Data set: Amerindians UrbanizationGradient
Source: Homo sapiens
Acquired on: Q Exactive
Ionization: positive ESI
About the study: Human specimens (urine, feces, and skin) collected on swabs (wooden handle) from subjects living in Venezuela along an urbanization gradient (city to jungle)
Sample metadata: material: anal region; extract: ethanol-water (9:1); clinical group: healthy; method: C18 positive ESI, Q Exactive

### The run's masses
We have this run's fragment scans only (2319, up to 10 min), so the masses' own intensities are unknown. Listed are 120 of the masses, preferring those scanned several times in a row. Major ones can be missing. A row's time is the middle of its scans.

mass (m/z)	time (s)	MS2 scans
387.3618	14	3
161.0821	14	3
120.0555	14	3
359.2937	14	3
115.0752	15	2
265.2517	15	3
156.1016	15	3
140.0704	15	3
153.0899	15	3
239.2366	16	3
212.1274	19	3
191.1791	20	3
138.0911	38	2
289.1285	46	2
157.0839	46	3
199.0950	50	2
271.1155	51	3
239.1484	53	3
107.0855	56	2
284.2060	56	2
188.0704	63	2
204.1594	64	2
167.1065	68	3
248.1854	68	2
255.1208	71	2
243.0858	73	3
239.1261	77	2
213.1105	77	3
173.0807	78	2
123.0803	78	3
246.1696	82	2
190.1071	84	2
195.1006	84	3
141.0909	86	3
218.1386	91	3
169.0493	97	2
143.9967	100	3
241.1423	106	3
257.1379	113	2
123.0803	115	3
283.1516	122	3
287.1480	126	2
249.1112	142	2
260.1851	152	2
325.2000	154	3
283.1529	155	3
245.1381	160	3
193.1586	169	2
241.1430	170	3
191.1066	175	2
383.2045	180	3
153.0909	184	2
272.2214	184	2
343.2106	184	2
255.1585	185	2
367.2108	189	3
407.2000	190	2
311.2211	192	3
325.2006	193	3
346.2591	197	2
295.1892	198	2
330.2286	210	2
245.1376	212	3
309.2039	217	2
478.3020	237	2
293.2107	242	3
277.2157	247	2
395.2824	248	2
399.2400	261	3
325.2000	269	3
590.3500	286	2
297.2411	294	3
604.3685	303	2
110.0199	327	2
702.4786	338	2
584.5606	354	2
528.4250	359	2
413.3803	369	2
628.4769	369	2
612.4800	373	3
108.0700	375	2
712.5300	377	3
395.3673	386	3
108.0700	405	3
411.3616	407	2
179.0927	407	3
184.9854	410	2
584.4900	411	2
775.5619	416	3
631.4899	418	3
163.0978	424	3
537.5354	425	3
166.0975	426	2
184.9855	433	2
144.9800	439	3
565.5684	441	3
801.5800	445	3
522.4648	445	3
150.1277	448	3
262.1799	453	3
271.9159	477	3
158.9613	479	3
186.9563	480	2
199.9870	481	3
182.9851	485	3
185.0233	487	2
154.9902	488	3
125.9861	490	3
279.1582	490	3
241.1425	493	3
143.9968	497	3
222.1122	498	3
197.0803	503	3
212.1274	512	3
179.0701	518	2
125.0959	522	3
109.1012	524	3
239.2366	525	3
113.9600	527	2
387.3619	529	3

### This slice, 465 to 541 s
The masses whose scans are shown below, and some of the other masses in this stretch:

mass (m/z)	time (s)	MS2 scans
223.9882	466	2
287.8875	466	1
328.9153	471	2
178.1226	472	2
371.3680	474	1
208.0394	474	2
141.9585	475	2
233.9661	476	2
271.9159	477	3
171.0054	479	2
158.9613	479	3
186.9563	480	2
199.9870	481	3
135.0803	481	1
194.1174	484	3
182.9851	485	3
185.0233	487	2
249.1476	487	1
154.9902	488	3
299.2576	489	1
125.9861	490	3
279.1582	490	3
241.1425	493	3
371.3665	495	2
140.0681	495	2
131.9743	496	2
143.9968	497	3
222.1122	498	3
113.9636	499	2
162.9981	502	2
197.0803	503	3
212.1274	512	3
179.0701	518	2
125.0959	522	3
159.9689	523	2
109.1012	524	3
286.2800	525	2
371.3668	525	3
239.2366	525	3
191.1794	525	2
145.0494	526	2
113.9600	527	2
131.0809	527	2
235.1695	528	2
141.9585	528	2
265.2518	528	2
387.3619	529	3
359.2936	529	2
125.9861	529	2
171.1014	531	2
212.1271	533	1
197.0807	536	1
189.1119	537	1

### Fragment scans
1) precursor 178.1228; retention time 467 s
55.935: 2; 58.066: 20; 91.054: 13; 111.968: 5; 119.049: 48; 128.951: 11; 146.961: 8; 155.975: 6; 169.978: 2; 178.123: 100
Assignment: Ion formula C11H16NO+; adduct and structure open. Estimated probability 1.00.
Structure candidates for C11H16NO [M]+, most likely first: (2-formylphenyl)methyl-trimethylazanium, C[N+](C)(C)Cc1ccccc1C=O: 0.28; trimethyl(phenacyl)azanium, C[N+](C)(C)CC(=O)c1ccccc1: 0.17; (3-formylphenyl)methyl-trimethylazanium, C[N+](C)(C)Cc1cccc(C=O)c1: 0.11; (4-formylphenyl)methyl-trimethylazanium, C[N+](C)(C)Cc1ccc(C=O)cc1: 0.07; not listed: 0.37
Fragment ions: 58.066 = C3H8N+ (loss of C8H8O); 91.054 = C7H7+ (loss of C4H9NO); 119.049 = C8H7O+ (loss of C3H9N); 178.123 = C11H16NO+ (precursor)

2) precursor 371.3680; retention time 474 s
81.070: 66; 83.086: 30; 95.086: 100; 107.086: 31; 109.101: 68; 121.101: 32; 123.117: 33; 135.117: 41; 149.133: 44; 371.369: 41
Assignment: Ion formula C27H47+; adduct and structure open. Estimated probability 1.00.
Fragment ions: 81.070 = C6H9+; 83.086 = C6H11+; 95.086 = C7H11+; 107.086 = C8H11+; 109.101 = C8H13+; 123.117 = C9H15+; 135.117 = C10H15+; 149.133 = C11H17+; 371.369 = C27H47+ (precursor)

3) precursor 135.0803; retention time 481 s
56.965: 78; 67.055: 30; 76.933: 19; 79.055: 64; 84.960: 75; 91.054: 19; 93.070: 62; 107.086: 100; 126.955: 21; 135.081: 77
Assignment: Ion formula C9H11O+; adduct and structure open. Possibly formed in the source. Estimated probability 1.00.
Fragment ions: 67.055 = C5H7+ (loss of C4H4O); 79.055 = C6H7+ (loss of C3H4O); 91.054 = C7H7+ (loss of C2H4O); 93.070 = C7H9+ (loss of C2H2O); 107.086 = C8H11+ (loss of CO); 135.081 = C9H11O+ (precursor)

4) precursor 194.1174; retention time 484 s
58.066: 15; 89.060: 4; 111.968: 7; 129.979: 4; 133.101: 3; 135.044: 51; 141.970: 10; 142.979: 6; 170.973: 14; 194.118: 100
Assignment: Ion formula C11H16NO2+; adduct and structure open. Estimated probability 0.99.
Structure candidates, most likely first: 4-[2-(methylamino)propyl]benzoic acid, CNC(C)Cc1ccc(C(=O)O)cc1 as [M+H]+: 0.06; 3,4-Methylenedioxy-N-methylamphetamine (MDMA), CNC(C)Cc1ccc2c(c1)OCO2 as [M+H]+: 0.06; (4-carboxyphenyl)methyl-trimethylazanium, C[N+](C)(C)Cc1ccc(C(=O)O)cc1 as [M]+: 0.05; not listed: 0.83
Fragment ions: 58.066 = C3H8N+ (loss of C8H8O2); 135.044 = C8H7O2+ (loss of C3H9N); 194.118 = C11H16NO2+ (precursor)

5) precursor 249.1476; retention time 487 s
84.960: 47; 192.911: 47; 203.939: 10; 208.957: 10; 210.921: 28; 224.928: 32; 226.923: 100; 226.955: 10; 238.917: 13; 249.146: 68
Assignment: Tentative composition C13H22NaO3+. Another ion of the same compound would help confirm this. Some main peaks are unassigned, so the spectrum may be mixed.

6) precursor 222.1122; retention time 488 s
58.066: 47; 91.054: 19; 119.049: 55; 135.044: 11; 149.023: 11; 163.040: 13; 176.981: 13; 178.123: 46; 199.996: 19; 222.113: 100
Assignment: Ion formula C12H16NO3+; adduct and structure open. Estimated probability 1.00.
Structure candidates for C12H16NO3 [M]+, most likely first: C[N+](C)(C)CC(=O)c1ccc(C(=O)O)cc1 (in silico): 0.10; C[N+](C)(C)C(C(=O)O)C(=O)c1ccccc1 (in silico): 0.10; not listed: 0.80
Fragment ions: 58.066 = C3H8N+ (loss of C9H8O3); 91.054 = C7H7+ (loss of C5H9NO3); 119.049 = C8H7O+ (loss of C4H9NO2); 135.044 = C8H7O2+ (loss of C4H9NO); 149.023 = C8H5O3+ (loss of C4H11N); 163.040 = C9H7O3+ (loss of C3H9N); 178.123 = C11H16NO+ (loss of CO2); 222.113 = C12H16NO3+ (precursor)

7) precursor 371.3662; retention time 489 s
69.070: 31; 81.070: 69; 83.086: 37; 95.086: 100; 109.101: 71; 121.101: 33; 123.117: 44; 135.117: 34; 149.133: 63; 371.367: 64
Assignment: Ion formula C27H47+; adduct and structure open. Estimated probability 1.00. Class: Steroids and steroid derivatives.
Fragment ions: 69.070 = C5H9+; 81.070 = C6H9+; 83.086 = C6H11+; 95.086 = C7H11+; 109.101 = C8H13+; 123.117 = C9H15+; 135.117 = C10H15+; 149.133 = C11H17+; 371.367 = C27H47+ (precursor)

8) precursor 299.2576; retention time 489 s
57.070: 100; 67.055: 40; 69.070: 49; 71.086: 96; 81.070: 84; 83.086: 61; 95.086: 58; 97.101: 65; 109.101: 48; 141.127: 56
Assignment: C18H35O3+; most likely C18H34O3 as [M+H]+. No structure assigned. Estimated probability 0.83.
Structure candidates for C18H34O3 [M+H]+, most likely first: 9-Oxooctadecanoic acid, CCCCCCCCCC(=O)CCCCCCCC(=O)O: 0.46; 10-Oxooctadecanoic acid, CCCCCCCCC(=O)CCCCCCCCC(=O)O: 0.05; FA 18:1+1O, CCCCCCCCC1OC1CCCCCCCC(=O)O: 0.04; not listed: 0.45
Fragment ions: 57.070 = C4H9+; 67.055 = C5H7+; 69.070 = C5H9+; 71.086 = C5H11+; 81.070 = C6H9+; 83.086 = C6H11+; 95.086 = C7H11+; 97.101 = C7H13+; 109.101 = C8H13+ (loss of C10H22O3); 141.127 = C9H17O+ (loss of C9H18O2)

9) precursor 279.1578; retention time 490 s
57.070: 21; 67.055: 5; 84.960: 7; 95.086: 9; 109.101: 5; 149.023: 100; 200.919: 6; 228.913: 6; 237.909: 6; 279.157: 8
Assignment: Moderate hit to Dibutyl phthalate, CCCCOC(=O)c1ccccc1C(=O)OCCCC; C16H22O4 as [M+H]+. The formula is firmer than the structure. Could also be Diisobutyl phthalate (CC(C)COC(=O)c1ccccc1C(=O)OCC(C)C).
Fragment ions: 57.070 = C4H9+; 67.055 = C5H7+; 95.086 = C7H11+ (loss of C9H12O4); 109.101 = C8H13+ (loss of C8H10O4); 149.023 = C8H5O3+ (loss of C8H18O); 279.157 = C16H23O4+ (precursor)

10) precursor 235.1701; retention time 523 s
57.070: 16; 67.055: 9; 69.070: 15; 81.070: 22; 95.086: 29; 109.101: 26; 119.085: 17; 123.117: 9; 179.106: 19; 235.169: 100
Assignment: C15H23O2+; most likely C15H22O2 as [M+H]+. No structure assigned. Estimated probability 0.85.
Fragment ions: 57.070 = C4H9+ (loss of C11H14O2); 67.055 = C5H7+ (loss of C10H16O2); 69.070 = C5H9+ (loss of C10H14O2); 81.070 = C6H9+ (loss of C9H14O2); 95.086 = C7H11+ (loss of C8H12O2); 109.101 = C8H13+ (loss of C7H10O2); 119.085 = C9H11+ (loss of C6H12O2); 123.117 = C9H15+ (loss of C6H8O2); 179.106 = C11H15O2+ (loss of C4H8); 235.169 = C15H23O2+ (precursor)

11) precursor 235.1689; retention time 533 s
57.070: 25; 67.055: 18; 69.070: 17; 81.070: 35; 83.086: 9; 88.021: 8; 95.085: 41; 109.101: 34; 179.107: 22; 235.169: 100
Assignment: C15H23O2+; most likely C15H22O2 as [M+H]+. No structure assigned. Estimated probability 0.85.
Fragment ions: 57.070 = C4H9+ (loss of C11H14O2); 67.055 = C5H7+ (loss of C10H16O2); 69.070 = C5H9+ (loss of C10H14O2); 81.070 = C6H9+ (loss of C9H14O2); 83.086 = C6H11+ (loss of C9H12O2); 95.085 = C7H11+ (loss of C8H12O2); 109.101 = C8H13+ (loss of C7H10O2); 179.107 = C11H15O2+ (loss of C4H8); 235.169 = C15H23O2+ (precursor)

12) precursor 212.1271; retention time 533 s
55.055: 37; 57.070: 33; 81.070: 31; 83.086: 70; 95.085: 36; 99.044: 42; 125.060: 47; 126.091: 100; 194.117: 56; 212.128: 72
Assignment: Ion formula C11H18NO3+; adduct and structure open. Estimated probability 1.00.
Fragment ions: 55.055 = C4H7+ (loss of C7H11NO3); 57.070 = C4H9+ (loss of C7H9NO3); 81.070 = C6H9+ (loss of C5H9NO3); 83.086 = C6H11+ (loss of C5H7NO3); 95.085 = C7H11+ (loss of C4H7NO3); 99.044 = C5H7O2+ (loss of C6H11NO); 125.060 = C7H9O2+ (loss of C4H9NO); 126.091 = C7H12NO+ (loss of C4H6O2); 194.117 = C11H16NO2+ (loss of H2O); 212.128 = C11H18NO3+ (precursor)

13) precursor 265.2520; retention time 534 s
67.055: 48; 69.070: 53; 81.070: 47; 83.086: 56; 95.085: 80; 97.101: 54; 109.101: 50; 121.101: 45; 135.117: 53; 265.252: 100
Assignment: Ion formula C18H33O+; adduct and structure open. Estimated probability 1.00.
Fragment ions: 67.055 = C5H7+ (loss of C13H26O); 69.070 = C5H9+ (loss of C13H24O); 81.070 = C6H9+ (loss of C12H24O); 83.086 = C6H11+ (loss of C12H22O); 95.085 = C7H11+ (loss of C11H22O); 97.101 = C7H13+ (loss of C11H20O); 109.101 = C8H13+ (loss of C10H20O); 135.117 = C10H15+ (loss of C8H18O); 265.252 = C18H33O+ (precursor)

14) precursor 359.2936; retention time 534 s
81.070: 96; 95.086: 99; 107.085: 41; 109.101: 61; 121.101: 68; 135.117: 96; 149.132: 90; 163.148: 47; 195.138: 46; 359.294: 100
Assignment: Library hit: Lithocholic acid; C24H40O3; [M+H-H2O]+; CC(CCC(=O)O)C1CCC2C3CCC4CC(O)CCC4(C)C3CCC12C. No standard was run, so an isomer is possible.
Fragment ions: 81.070 = C6H9+; 95.086 = C7H11+; 107.085 = C8H11+; 109.101 = C8H13+; 135.117 = C10H15+; 149.132 = C11H17+; 163.148 = C12H19+ (loss of C12H20O2); 195.138 = C12H19O2+ (loss of C12H20); 359.294 = C24H39O2+ (precursor)

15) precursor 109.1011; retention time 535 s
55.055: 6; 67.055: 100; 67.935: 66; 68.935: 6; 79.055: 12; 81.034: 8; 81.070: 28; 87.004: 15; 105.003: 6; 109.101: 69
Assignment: Ion formula C8H13+; adduct and structure open. Estimated probability 0.98.
Structure candidates for C8H12 [M+H]+, most likely first: 4-Vinylcyclohexene, C=CC1CC=CCC1: 0.06; 1,3-Octadiene, C1=CCCCCC=C1: 0.04; not listed: 0.90
Fragment ions: 55.055 = C4H7+ (loss of C4H6); 67.055 = C5H7+ (loss of C3H6); 79.055 = C6H7+ (loss of C2H6); 81.070 = C6H9+ (loss of C2H4); 109.101 = C8H13+ (precursor)

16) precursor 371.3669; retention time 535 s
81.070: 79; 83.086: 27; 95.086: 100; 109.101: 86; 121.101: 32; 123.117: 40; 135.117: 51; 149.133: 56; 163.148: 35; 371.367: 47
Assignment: Ion formula C27H47+; adduct and structure open. Estimated probability 1.00.
Fragment ions: 81.070 = C6H9+; 83.086 = C6H11+; 95.086 = C7H11+; 109.101 = C8H13+; 123.117 = C9H15+; 135.117 = C10H15+; 149.133 = C11H17+; 163.148 = C12H19+; 371.367 = C27H47+ (precursor)

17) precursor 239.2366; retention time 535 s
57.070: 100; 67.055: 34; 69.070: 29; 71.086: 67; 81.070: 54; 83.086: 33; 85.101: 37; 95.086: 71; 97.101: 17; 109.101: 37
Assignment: Ion formula C16H31O+; adduct and structure open. Estimated probability 1.00. Class: Fatty Acyls.
Fragment ions: 57.070 = C4H9+ (loss of C12H22O); 67.055 = C5H7+ (loss of C11H24O); 69.070 = C5H9+ (loss of C11H22O); 71.086 = C5H11+ (loss of C11H20O); 81.070 = C6H9+ (loss of C10H22O); 83.086 = C6H11+ (loss of C10H20O); 85.101 = C6H13+ (loss of C10H18O); 95.086 = C7H11+ (loss of C9H20O); 97.101 = C7H13+ (loss of C9H18O); 109.101 = C8H13+ (loss of C8H18O)

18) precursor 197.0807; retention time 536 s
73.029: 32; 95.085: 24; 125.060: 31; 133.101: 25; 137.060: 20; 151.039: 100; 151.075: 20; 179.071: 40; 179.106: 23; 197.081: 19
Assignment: C10H13O4+; most likely C10H12O4 as [M+H]+. No structure assigned. Estimated probability 0.94.
Structure candidates for C10H12O4 [M+H]+, most likely first: beta-Hydroxypropiovanillone, COc1cc(C(=O)CCO)ccc1O: 0.05; COc1ccc(O)c(C(=O)CCO)c1 (in silico): 0.04; COc1ccc(C(=O)CCO)c(O)c1 (in silico): 0.03; not listed: 0.88
Fragment ions: 73.029 = C3H5O2+ (loss of C7H8O2); 95.085 = C7H11+ (loss of C3H2O4); 125.060 = C7H9O2+ (loss of C3H4O2); 137.060 = C8H9O2+ (loss of C2H4O2); 151.039 = C8H7O3+ (loss of C2H6O); 151.075 = C9H11O2+ (loss of CH2O2); 179.071 = C10H11O3+ (loss of H2O); 197.081 = C10H13O4+ (precursor)

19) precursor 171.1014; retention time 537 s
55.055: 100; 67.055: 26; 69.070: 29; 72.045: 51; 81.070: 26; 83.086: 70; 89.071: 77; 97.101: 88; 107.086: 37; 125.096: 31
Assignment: Ion formula C9H15O3+; adduct and structure open. Estimated probability 1.00.
Structure candidates, most likely first: Azelaic acid, O=C(O)CCCCCCCC(=O)O as [M+H-H2O]+: 0.23; 3-pentan-3-yloxolane-2,5-dione, CCC(CC)C1CC(=O)OC1=O as [M+H]+: 0.04; not listed: 0.73
Fragment ions: 55.055 = C4H7+ (loss of C5H8O3); 67.055 = C5H7+ (loss of C4H8O3); 69.070 = C5H9+ (loss of C4H6O3); 81.070 = C6H9+ (loss of C3H6O3); 83.086 = C6H11+ (loss of C3H4O3); 97.101 = C7H13+ (loss of C2H2O3); 107.086 = C8H11+ (loss of CH2O2 + H2O)

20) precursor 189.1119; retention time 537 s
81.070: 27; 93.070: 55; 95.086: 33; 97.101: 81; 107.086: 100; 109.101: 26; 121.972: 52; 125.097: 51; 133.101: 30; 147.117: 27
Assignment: C9H17O4+; most likely C9H16O4 as [M+H]+. No structure assigned. Estimated probability 0.95.
Fragment ions: 81.070 = C6H9+ (loss of C3H8O4); 93.070 = C7H9+; 95.086 = C7H11+ (loss of C2H6O4); 97.101 = C7H13+ (loss of C2H4O4); 107.086 = C8H11+; 109.101 = C8H13+ (loss of CH4O4)

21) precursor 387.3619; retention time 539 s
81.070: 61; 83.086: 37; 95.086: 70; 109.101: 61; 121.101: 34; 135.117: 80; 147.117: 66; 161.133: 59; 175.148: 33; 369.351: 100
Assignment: C27H47O+; most likely C27H46O as [M+H]+. No structure assigned. Estimated probability 0.96. Class: Steroids and steroid derivatives.
Structure candidates for C27H46O [M+H]+, most likely first: Cholestan-3-One, CC(C)CCCC(C)C1CCC2C3CCC4CC(=O)CCC4(C)C3CCC12C: 0.15; CC(C)CCCC(C)C1CCC2C3CCC4CC(O)CCC45CC35CCC12C: 0.05; not listed: 0.80
Fragment ions: 81.070 = C6H9+; 83.086 = C6H11+; 95.086 = C7H11+; 109.101 = C8H13+; 135.117 = C10H15+; 147.117 = C11H15+; 161.133 = C12H17+; 175.148 = C13H19+; 369.351 = C27H45+ (loss of H2O)

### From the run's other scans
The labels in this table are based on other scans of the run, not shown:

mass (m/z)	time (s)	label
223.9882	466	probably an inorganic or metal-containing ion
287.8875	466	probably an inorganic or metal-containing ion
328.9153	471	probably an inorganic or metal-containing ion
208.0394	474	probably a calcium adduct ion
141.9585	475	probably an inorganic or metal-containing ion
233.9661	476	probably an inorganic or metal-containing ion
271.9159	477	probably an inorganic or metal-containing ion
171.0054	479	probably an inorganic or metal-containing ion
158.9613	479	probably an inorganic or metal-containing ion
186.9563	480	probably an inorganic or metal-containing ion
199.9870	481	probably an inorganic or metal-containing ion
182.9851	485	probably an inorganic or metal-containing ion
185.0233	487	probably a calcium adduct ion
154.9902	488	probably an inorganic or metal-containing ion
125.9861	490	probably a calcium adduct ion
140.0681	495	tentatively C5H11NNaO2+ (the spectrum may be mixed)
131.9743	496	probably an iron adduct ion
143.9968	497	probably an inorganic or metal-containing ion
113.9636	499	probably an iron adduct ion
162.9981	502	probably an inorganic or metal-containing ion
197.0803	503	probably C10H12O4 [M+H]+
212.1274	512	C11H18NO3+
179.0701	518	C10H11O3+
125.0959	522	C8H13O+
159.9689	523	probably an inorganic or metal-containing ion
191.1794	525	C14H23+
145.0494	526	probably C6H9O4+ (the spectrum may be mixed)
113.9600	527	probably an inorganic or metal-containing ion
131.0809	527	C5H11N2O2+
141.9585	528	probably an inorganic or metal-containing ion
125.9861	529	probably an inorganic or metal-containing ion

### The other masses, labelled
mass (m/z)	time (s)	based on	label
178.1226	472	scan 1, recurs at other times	C11H16NO+ (perhaps background, or a peak's tail)
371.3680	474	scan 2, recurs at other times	C27H47+ (perhaps background, or a peak's tail)
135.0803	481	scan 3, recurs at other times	C9H11O+ (perhaps background, or a peak's tail)
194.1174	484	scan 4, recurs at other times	C11H16NO2+ (perhaps background, or a peak's tail)
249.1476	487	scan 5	tentatively C13H22NaO3+ (the spectrum may be mixed)
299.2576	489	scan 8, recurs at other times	probably C18H34O3 [M+H]+ (perhaps background, or a peak's tail)
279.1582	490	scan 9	tentatively Dibutyl phthalate or an isomer, C16H22O4 [M+H]+, usually a lab contaminant
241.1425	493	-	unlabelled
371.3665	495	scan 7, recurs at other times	C27H47+ (perhaps background, or a peak's tail)
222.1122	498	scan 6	C12H16NO3+
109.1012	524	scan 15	C8H13+
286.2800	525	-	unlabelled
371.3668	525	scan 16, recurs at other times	C27H47+ (perhaps background, or a peak's tail)
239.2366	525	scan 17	C16H31O+
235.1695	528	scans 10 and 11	probably C15H22O2 [M+H]+
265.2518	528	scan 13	C18H33O+
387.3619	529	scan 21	probably C27H46O [M+H]+
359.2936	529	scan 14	putatively Lithocholic acid, C24H40O3 [M+H-H2O]+
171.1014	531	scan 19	C9H15O3+
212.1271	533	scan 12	C11H18NO3+
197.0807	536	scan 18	probably C10H12O4 [M+H]+
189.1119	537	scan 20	probably C9H16O4 [M+H]+